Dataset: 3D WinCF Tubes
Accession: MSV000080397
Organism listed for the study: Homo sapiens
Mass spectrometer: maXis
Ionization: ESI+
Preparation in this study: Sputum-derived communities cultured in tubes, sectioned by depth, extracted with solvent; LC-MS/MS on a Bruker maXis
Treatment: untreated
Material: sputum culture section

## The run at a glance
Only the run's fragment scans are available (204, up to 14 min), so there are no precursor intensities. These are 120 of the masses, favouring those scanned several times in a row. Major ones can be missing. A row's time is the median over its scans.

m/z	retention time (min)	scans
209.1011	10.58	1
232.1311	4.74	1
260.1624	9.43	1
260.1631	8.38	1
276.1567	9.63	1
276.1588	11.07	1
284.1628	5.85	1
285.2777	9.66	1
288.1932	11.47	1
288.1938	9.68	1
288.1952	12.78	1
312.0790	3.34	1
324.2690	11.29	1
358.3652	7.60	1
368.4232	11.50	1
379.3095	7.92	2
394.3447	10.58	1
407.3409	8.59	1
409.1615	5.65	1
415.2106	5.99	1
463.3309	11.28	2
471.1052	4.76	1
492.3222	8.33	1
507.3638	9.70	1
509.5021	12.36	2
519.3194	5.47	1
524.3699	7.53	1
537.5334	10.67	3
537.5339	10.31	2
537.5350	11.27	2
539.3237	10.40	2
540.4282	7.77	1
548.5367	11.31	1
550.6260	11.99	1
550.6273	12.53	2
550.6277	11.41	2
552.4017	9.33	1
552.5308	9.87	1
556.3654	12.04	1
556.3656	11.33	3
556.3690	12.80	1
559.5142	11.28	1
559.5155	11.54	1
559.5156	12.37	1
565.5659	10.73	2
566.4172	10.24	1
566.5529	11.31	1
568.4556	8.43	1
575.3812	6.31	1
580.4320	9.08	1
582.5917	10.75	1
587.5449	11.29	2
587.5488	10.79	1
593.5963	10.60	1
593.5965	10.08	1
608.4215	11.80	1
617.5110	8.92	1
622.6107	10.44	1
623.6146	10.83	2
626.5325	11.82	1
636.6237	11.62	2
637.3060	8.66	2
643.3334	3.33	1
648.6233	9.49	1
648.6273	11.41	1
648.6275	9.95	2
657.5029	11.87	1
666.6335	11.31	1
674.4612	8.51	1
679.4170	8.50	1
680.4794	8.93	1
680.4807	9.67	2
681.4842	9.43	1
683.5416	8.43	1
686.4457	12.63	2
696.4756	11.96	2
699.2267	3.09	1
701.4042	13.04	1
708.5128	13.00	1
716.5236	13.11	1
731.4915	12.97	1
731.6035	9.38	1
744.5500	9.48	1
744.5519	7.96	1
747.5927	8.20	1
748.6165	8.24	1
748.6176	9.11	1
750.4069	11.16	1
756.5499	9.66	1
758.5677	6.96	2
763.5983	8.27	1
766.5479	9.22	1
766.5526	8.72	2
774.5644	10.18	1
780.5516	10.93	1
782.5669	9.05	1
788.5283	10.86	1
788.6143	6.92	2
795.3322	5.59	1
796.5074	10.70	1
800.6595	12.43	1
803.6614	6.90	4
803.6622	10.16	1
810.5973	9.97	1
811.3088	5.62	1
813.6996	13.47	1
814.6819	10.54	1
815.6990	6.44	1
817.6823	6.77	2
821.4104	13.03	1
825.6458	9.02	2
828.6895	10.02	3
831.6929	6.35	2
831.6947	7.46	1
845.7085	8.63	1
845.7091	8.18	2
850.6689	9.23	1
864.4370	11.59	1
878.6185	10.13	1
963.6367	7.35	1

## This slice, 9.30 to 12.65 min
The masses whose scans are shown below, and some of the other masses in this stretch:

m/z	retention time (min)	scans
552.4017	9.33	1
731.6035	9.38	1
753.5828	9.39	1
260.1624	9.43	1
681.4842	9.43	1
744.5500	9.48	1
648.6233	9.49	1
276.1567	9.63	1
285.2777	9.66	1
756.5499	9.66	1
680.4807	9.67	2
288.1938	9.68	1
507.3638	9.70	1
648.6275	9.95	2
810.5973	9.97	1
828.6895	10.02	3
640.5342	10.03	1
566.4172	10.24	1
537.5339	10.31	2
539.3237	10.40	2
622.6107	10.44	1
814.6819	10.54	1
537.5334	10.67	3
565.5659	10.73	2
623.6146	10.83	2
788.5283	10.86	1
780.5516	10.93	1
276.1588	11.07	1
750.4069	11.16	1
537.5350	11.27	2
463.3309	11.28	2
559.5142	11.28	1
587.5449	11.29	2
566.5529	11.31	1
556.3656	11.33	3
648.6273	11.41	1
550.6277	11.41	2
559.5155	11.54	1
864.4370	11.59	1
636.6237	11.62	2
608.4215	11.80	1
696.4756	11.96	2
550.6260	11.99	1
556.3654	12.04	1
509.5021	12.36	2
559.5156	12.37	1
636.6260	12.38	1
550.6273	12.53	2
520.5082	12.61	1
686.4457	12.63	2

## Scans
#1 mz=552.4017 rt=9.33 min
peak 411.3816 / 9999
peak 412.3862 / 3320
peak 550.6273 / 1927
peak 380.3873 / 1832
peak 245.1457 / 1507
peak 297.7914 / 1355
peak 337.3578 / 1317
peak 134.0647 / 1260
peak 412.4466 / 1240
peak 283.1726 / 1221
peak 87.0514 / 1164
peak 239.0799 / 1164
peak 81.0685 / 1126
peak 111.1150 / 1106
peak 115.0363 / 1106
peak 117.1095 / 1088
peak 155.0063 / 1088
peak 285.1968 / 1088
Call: Lipid: LPE 23:0 (C28H58NO7P, [M+H]+).
Peak assignments:
  81.0685 C6H9+
  111.1150 C8H15+
  380.3873 C25H50NO+
  411.3816 C26H51O3+
  412.4466 C27H58NO+

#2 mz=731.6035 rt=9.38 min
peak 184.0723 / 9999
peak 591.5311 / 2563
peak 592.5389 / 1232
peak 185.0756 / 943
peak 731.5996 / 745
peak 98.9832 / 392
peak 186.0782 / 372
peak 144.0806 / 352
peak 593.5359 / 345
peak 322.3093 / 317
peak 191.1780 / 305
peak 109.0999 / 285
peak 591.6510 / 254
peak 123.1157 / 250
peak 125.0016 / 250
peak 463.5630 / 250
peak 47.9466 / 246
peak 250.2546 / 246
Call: sphingomyelin; SM 36:1;O2; C41H83N2O6P; [M+H]+.
Peak assignments:
  592.5389 C34H75NO4P+
  731.5996 C41H84N2O6P+ (precursor)

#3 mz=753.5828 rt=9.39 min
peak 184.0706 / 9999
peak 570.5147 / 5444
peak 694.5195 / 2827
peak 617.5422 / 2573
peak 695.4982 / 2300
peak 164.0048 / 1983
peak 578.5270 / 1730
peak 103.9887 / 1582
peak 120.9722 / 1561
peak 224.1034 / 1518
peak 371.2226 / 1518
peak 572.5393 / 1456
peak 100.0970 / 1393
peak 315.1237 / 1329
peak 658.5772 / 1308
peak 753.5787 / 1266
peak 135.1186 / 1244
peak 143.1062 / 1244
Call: Comes out with scan 2, and the two masses fit one molecule, C41H83N2O6P, as [M+H]+ there and [M+Na]+ here. Going by this scan only: Best ion formula, uncertain: C43H82N2O6P+. A better scan would help confirm this.

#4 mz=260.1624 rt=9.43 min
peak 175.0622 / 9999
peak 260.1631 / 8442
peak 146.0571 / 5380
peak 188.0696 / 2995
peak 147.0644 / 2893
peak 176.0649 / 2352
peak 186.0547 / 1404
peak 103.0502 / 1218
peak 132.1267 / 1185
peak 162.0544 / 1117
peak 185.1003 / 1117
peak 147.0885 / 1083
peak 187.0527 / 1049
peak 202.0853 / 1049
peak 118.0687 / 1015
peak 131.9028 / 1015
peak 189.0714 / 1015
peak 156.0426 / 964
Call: Likely formula C16H21NO2 ([M+H]+, ion C16H22NO2+).

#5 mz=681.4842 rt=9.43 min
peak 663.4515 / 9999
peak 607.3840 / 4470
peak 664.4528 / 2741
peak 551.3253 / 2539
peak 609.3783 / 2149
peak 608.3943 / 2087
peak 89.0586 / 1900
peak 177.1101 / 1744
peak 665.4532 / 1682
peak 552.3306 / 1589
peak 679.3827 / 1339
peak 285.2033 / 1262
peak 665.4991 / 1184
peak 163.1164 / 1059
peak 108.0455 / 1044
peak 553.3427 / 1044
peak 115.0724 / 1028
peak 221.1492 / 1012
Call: Best ion formula, uncertain: C42H67NO4P+. The selected precursor is its M+1 isotope peak. (p = 0.52)

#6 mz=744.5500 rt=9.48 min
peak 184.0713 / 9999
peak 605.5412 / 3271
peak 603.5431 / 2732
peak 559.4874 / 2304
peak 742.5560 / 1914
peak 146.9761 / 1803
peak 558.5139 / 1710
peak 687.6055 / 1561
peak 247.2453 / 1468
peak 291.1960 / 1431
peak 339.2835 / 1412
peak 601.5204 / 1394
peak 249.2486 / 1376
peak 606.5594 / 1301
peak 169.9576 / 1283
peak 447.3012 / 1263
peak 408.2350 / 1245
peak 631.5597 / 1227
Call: Best ion formula, uncertain: C41H79NO8P+.
Peak assignments:
  291.1960 C18H27O3+
  601.5204 C39H69O4+
  603.5431 C36H76O4P+

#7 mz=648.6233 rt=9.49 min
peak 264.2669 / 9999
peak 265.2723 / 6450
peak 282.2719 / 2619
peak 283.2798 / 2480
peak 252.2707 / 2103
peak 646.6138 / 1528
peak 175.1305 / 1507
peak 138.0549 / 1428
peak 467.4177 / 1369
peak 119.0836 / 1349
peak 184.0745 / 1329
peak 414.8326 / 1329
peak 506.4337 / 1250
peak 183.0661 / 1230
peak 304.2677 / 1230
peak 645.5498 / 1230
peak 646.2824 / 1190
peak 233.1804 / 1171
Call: Best ion formula, uncertain: C42H82NO3+. A better scan would help confirm this. Much of the strong signal is not assigned to this ion.

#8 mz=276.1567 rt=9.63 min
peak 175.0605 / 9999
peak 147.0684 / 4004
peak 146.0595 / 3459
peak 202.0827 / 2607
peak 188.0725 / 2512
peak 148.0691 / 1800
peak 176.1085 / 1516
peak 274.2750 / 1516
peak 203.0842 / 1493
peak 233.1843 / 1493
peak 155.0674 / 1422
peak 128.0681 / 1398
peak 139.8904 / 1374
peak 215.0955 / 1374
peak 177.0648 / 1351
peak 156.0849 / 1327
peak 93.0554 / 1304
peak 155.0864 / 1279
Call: Ion formula C16H22NO3+; adduct and structure open. A better scan would help confirm this. Much of the strong signal is not assigned to this ion.

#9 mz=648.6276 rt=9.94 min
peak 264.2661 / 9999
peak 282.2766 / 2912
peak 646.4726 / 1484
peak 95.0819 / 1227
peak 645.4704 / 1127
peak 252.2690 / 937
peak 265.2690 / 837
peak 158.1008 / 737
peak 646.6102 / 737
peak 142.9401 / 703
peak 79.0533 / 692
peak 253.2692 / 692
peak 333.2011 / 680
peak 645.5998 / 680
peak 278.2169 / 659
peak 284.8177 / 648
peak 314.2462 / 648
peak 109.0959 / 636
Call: Lipid: Cer 18:1;O2/24:1 (C42H81NO3, [M+H]+).
Peak assignments:
  79.0533 C6H7+
  252.2690 C17H34N+
  264.2661 C18H34N+
  282.2766 C18H36NO+

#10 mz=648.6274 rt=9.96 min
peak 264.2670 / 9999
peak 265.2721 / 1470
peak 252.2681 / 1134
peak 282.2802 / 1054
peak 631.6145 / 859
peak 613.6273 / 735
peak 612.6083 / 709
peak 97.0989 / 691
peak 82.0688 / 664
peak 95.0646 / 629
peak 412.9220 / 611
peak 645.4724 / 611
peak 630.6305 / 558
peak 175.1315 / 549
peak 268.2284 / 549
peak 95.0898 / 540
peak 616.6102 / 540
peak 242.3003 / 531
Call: ceramide; Cer 18:1;O2/24:1; C42H81NO3; [M+H]+. Double-bond positions are not determined.
Peak assignments:
  175.1315 C9H19O3+
  252.2681 C17H34N+
  264.2670 C18H34N+
  268.2284 C16H30NO2+
  282.2802 C18H36NO+
  612.6083 C42H78NO+ loss of 2 H2O

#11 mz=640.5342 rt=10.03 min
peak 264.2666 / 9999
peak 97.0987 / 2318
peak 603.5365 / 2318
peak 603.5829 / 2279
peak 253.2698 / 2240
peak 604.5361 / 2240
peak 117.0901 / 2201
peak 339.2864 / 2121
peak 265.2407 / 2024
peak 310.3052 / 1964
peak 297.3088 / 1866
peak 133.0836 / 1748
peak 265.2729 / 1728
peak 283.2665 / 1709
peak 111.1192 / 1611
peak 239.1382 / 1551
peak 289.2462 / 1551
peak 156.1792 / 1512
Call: Best ion formula, uncertain: C34H74NO9+. The call may need more than this one scan. Much of the strong signal is not assigned to this ion.

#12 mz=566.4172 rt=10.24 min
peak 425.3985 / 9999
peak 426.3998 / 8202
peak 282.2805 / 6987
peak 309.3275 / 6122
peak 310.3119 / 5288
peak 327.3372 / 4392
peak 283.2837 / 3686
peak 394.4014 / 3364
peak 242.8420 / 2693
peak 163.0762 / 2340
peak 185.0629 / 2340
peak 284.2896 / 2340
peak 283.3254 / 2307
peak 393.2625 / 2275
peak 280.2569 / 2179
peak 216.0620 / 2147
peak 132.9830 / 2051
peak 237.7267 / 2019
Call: [M+H]+ of LPE 24:0, C29H60NO7P (rule-based lipid annotation).
Peak assignments:
  163.0762 C10H11O2+
  216.0620 C5H15NO6P+
  282.2805 C18H36NO+
  310.3119 C20H40NO+
  394.4014 C26H52NO+
  425.3985 C27H53O3+

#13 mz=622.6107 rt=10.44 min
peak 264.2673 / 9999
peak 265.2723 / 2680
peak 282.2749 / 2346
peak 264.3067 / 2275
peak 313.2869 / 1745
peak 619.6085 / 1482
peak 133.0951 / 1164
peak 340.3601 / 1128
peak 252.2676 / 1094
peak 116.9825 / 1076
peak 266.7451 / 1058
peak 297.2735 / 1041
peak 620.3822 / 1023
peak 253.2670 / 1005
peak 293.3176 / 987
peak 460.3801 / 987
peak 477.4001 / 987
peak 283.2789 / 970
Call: Cer 18:1;O2/22:0, C40H79NO3, [M+H]+; ceramide by its class-specific fragments.
Peak assignments:
  252.2676 C17H34N+
  264.2673 C18H34N+
  293.3176 C21H41+
  313.2869 C23H37+

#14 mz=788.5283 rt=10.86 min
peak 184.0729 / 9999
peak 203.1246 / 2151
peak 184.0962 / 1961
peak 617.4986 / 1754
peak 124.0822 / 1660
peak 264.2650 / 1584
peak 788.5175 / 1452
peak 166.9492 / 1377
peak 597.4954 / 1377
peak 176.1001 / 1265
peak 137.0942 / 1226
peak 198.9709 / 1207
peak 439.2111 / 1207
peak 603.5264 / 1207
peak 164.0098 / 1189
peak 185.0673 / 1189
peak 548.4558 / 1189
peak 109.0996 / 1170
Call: Not annotated.

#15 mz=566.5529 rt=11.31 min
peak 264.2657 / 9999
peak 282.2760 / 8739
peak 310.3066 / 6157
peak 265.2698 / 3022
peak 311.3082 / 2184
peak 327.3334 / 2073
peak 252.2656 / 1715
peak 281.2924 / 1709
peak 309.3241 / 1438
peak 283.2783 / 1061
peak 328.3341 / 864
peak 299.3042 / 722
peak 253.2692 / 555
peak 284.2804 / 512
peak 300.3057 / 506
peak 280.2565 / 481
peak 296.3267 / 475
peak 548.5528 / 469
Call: The fragments point to ceramide: Cer 18:1;O2/18:0, C36H71NO3, [M+H]+.
Peak assignments:
  252.2656 C17H34N+
  264.2657 C18H34N+
  282.2760 C18H36NO+
  310.3066 C20H40NO+

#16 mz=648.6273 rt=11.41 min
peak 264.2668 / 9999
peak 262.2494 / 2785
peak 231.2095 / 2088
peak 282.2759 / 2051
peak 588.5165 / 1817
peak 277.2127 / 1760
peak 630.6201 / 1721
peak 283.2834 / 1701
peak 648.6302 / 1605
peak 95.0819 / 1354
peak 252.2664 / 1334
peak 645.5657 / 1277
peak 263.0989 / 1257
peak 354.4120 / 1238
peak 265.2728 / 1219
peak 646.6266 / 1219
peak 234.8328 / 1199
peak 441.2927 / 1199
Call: ceramide; Cer 18:1;O2/24:1; C42H81NO3; [M+H]+.
Peak assignments:
  231.2095 C17H27+
  252.2664 C17H34N+
  264.2668 C18H34N+
  282.2759 C18H36NO+
  630.6201 C42H80NO2+ loss of H2O
  648.6302 C42H82NO3+ (precursor)

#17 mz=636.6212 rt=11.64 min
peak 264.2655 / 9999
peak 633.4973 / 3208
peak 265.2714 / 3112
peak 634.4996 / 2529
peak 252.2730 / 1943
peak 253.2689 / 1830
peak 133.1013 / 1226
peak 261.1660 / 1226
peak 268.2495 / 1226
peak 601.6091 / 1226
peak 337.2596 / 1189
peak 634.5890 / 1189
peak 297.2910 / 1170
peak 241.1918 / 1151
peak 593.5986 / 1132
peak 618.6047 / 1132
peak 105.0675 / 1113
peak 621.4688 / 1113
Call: Low-mass fragments fit 133.1013 C10H13+.

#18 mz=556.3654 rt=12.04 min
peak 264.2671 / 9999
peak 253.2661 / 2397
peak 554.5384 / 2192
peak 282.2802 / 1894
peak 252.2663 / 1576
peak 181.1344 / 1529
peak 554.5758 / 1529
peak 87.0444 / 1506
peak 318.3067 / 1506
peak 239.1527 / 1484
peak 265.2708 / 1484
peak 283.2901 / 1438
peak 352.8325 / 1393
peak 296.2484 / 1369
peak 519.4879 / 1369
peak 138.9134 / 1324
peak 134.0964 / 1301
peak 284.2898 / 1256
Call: Low-mass fragments fit 134.0964 C9H12N+, 87.0444 C4H7O2+.

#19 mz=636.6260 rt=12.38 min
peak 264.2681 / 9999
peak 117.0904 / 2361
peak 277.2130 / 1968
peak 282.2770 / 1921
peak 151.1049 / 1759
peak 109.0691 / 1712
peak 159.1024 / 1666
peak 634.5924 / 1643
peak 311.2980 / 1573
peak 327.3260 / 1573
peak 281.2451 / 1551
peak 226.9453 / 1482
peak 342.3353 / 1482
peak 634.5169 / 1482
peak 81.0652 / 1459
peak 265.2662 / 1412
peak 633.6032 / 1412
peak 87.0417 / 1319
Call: Level 3: Cer 18:1;O2/23:0 | C41H81NO3 | [M+H]+.
Peak assignments:
  117.0904 C6H13O2+
  159.1024 C8H15O3+
  264.2681 C18H34N+
  277.2130 C18H29O2+
  281.2451 C18H33O2+
  282.2770 C18H36NO+
  327.3260 C21H43O2+
  342.3353 C21H44NO2+

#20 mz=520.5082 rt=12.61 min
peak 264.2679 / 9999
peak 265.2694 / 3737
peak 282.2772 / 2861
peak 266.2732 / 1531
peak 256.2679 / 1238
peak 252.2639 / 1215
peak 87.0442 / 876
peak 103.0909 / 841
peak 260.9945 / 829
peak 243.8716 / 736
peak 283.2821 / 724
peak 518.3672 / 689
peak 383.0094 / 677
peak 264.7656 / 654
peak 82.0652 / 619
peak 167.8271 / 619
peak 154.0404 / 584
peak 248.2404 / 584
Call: Cer 18:1;O2/16:0, C34H67NO3, [M+H-H2O]+; ceramide by its class-specific fragments.
Peak assignments:
  82.0652 C5H8N+
  87.0442 C4H7O2+
  264.2679 C18H34N+
  282.2772 C18H36NO+

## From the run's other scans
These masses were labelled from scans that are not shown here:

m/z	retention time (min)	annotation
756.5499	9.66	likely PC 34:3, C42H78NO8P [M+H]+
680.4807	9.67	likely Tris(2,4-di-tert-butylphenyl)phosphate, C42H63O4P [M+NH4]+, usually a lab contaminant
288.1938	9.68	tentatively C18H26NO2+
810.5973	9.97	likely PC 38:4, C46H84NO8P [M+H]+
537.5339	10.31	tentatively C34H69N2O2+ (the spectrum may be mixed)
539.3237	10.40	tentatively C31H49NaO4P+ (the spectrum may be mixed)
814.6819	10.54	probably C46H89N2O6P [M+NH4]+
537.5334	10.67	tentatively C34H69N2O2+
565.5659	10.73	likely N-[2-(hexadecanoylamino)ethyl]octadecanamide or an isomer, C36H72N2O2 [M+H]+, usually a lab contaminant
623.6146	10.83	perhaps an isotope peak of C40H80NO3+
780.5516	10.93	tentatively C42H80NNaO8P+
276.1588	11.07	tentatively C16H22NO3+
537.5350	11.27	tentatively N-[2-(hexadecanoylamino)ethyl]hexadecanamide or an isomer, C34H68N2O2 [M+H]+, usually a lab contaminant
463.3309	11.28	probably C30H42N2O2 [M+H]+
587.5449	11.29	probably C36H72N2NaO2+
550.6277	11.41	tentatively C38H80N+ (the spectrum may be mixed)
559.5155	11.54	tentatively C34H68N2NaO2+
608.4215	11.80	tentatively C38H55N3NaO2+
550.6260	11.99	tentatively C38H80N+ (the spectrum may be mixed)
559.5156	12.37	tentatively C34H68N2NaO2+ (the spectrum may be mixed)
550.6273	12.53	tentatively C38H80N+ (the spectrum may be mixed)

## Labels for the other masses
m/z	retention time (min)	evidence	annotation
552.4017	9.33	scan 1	LPE 23:0, C28H58NO7P [M+H]+
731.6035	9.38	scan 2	SM 36:1;O2, C41H83N2O6P [M+H]+
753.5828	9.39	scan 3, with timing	tentatively C43H82N2O6P+, though it may just be [M+Na]+ of the molecule that gives 731.6035 (SM 36:1;O2)
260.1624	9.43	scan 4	probably C16H21NO2 [M+H]+
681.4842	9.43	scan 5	perhaps an isotope peak of C42H67NO4P+
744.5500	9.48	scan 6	tentatively C41H79NO8P+
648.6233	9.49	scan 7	tentatively C42H82NO3+ (the spectrum may be mixed)
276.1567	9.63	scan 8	probably C16H22NO3+ (the spectrum may be mixed)
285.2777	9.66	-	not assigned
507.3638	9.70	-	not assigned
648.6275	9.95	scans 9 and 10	Cer 18:1;O2/24:1, C42H81NO3 [M+H]+
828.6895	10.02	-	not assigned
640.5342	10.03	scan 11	tentatively C34H74NO9+ (the spectrum may be mixed)
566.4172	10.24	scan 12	LPE 24:0, C29H60NO7P [M+H]+
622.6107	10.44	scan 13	Cer 18:1;O2/22:0, C40H79NO3 [M+H]+
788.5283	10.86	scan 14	not assigned
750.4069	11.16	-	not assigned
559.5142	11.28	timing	probably [M+Na]+ of the molecule that gives 537.5350 (tentatively N-[2-(hexadecanoylamino)ethyl]hexadecanamide or an isomer), usually a lab contaminant
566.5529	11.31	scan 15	Cer 18:1;O2/18:0, C36H71NO3 [M+H]+
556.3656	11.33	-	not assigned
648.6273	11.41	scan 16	Cer 18:1;O2/24:1, C42H81NO3 [M+H]+
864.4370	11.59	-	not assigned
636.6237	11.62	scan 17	not assigned
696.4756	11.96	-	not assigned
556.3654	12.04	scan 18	not assigned
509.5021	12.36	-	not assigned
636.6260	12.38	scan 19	Cer 18:1;O2/23:0, C41H81NO3 [M+H]+
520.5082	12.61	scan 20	Cer 18:1;O2/16:0, C34H67NO3 [M+H-H2O]+
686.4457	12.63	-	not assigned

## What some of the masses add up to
- At 11.27 min, 2 masses probably come from one molecule, tentatively N-[2-(hexadecanoylamino)ethyl]hexadecanamide or an isomer (C34H68N2O2), usually a lab contaminant: 537.5350 [M+H]+ and 559.5142 [M+Na]+.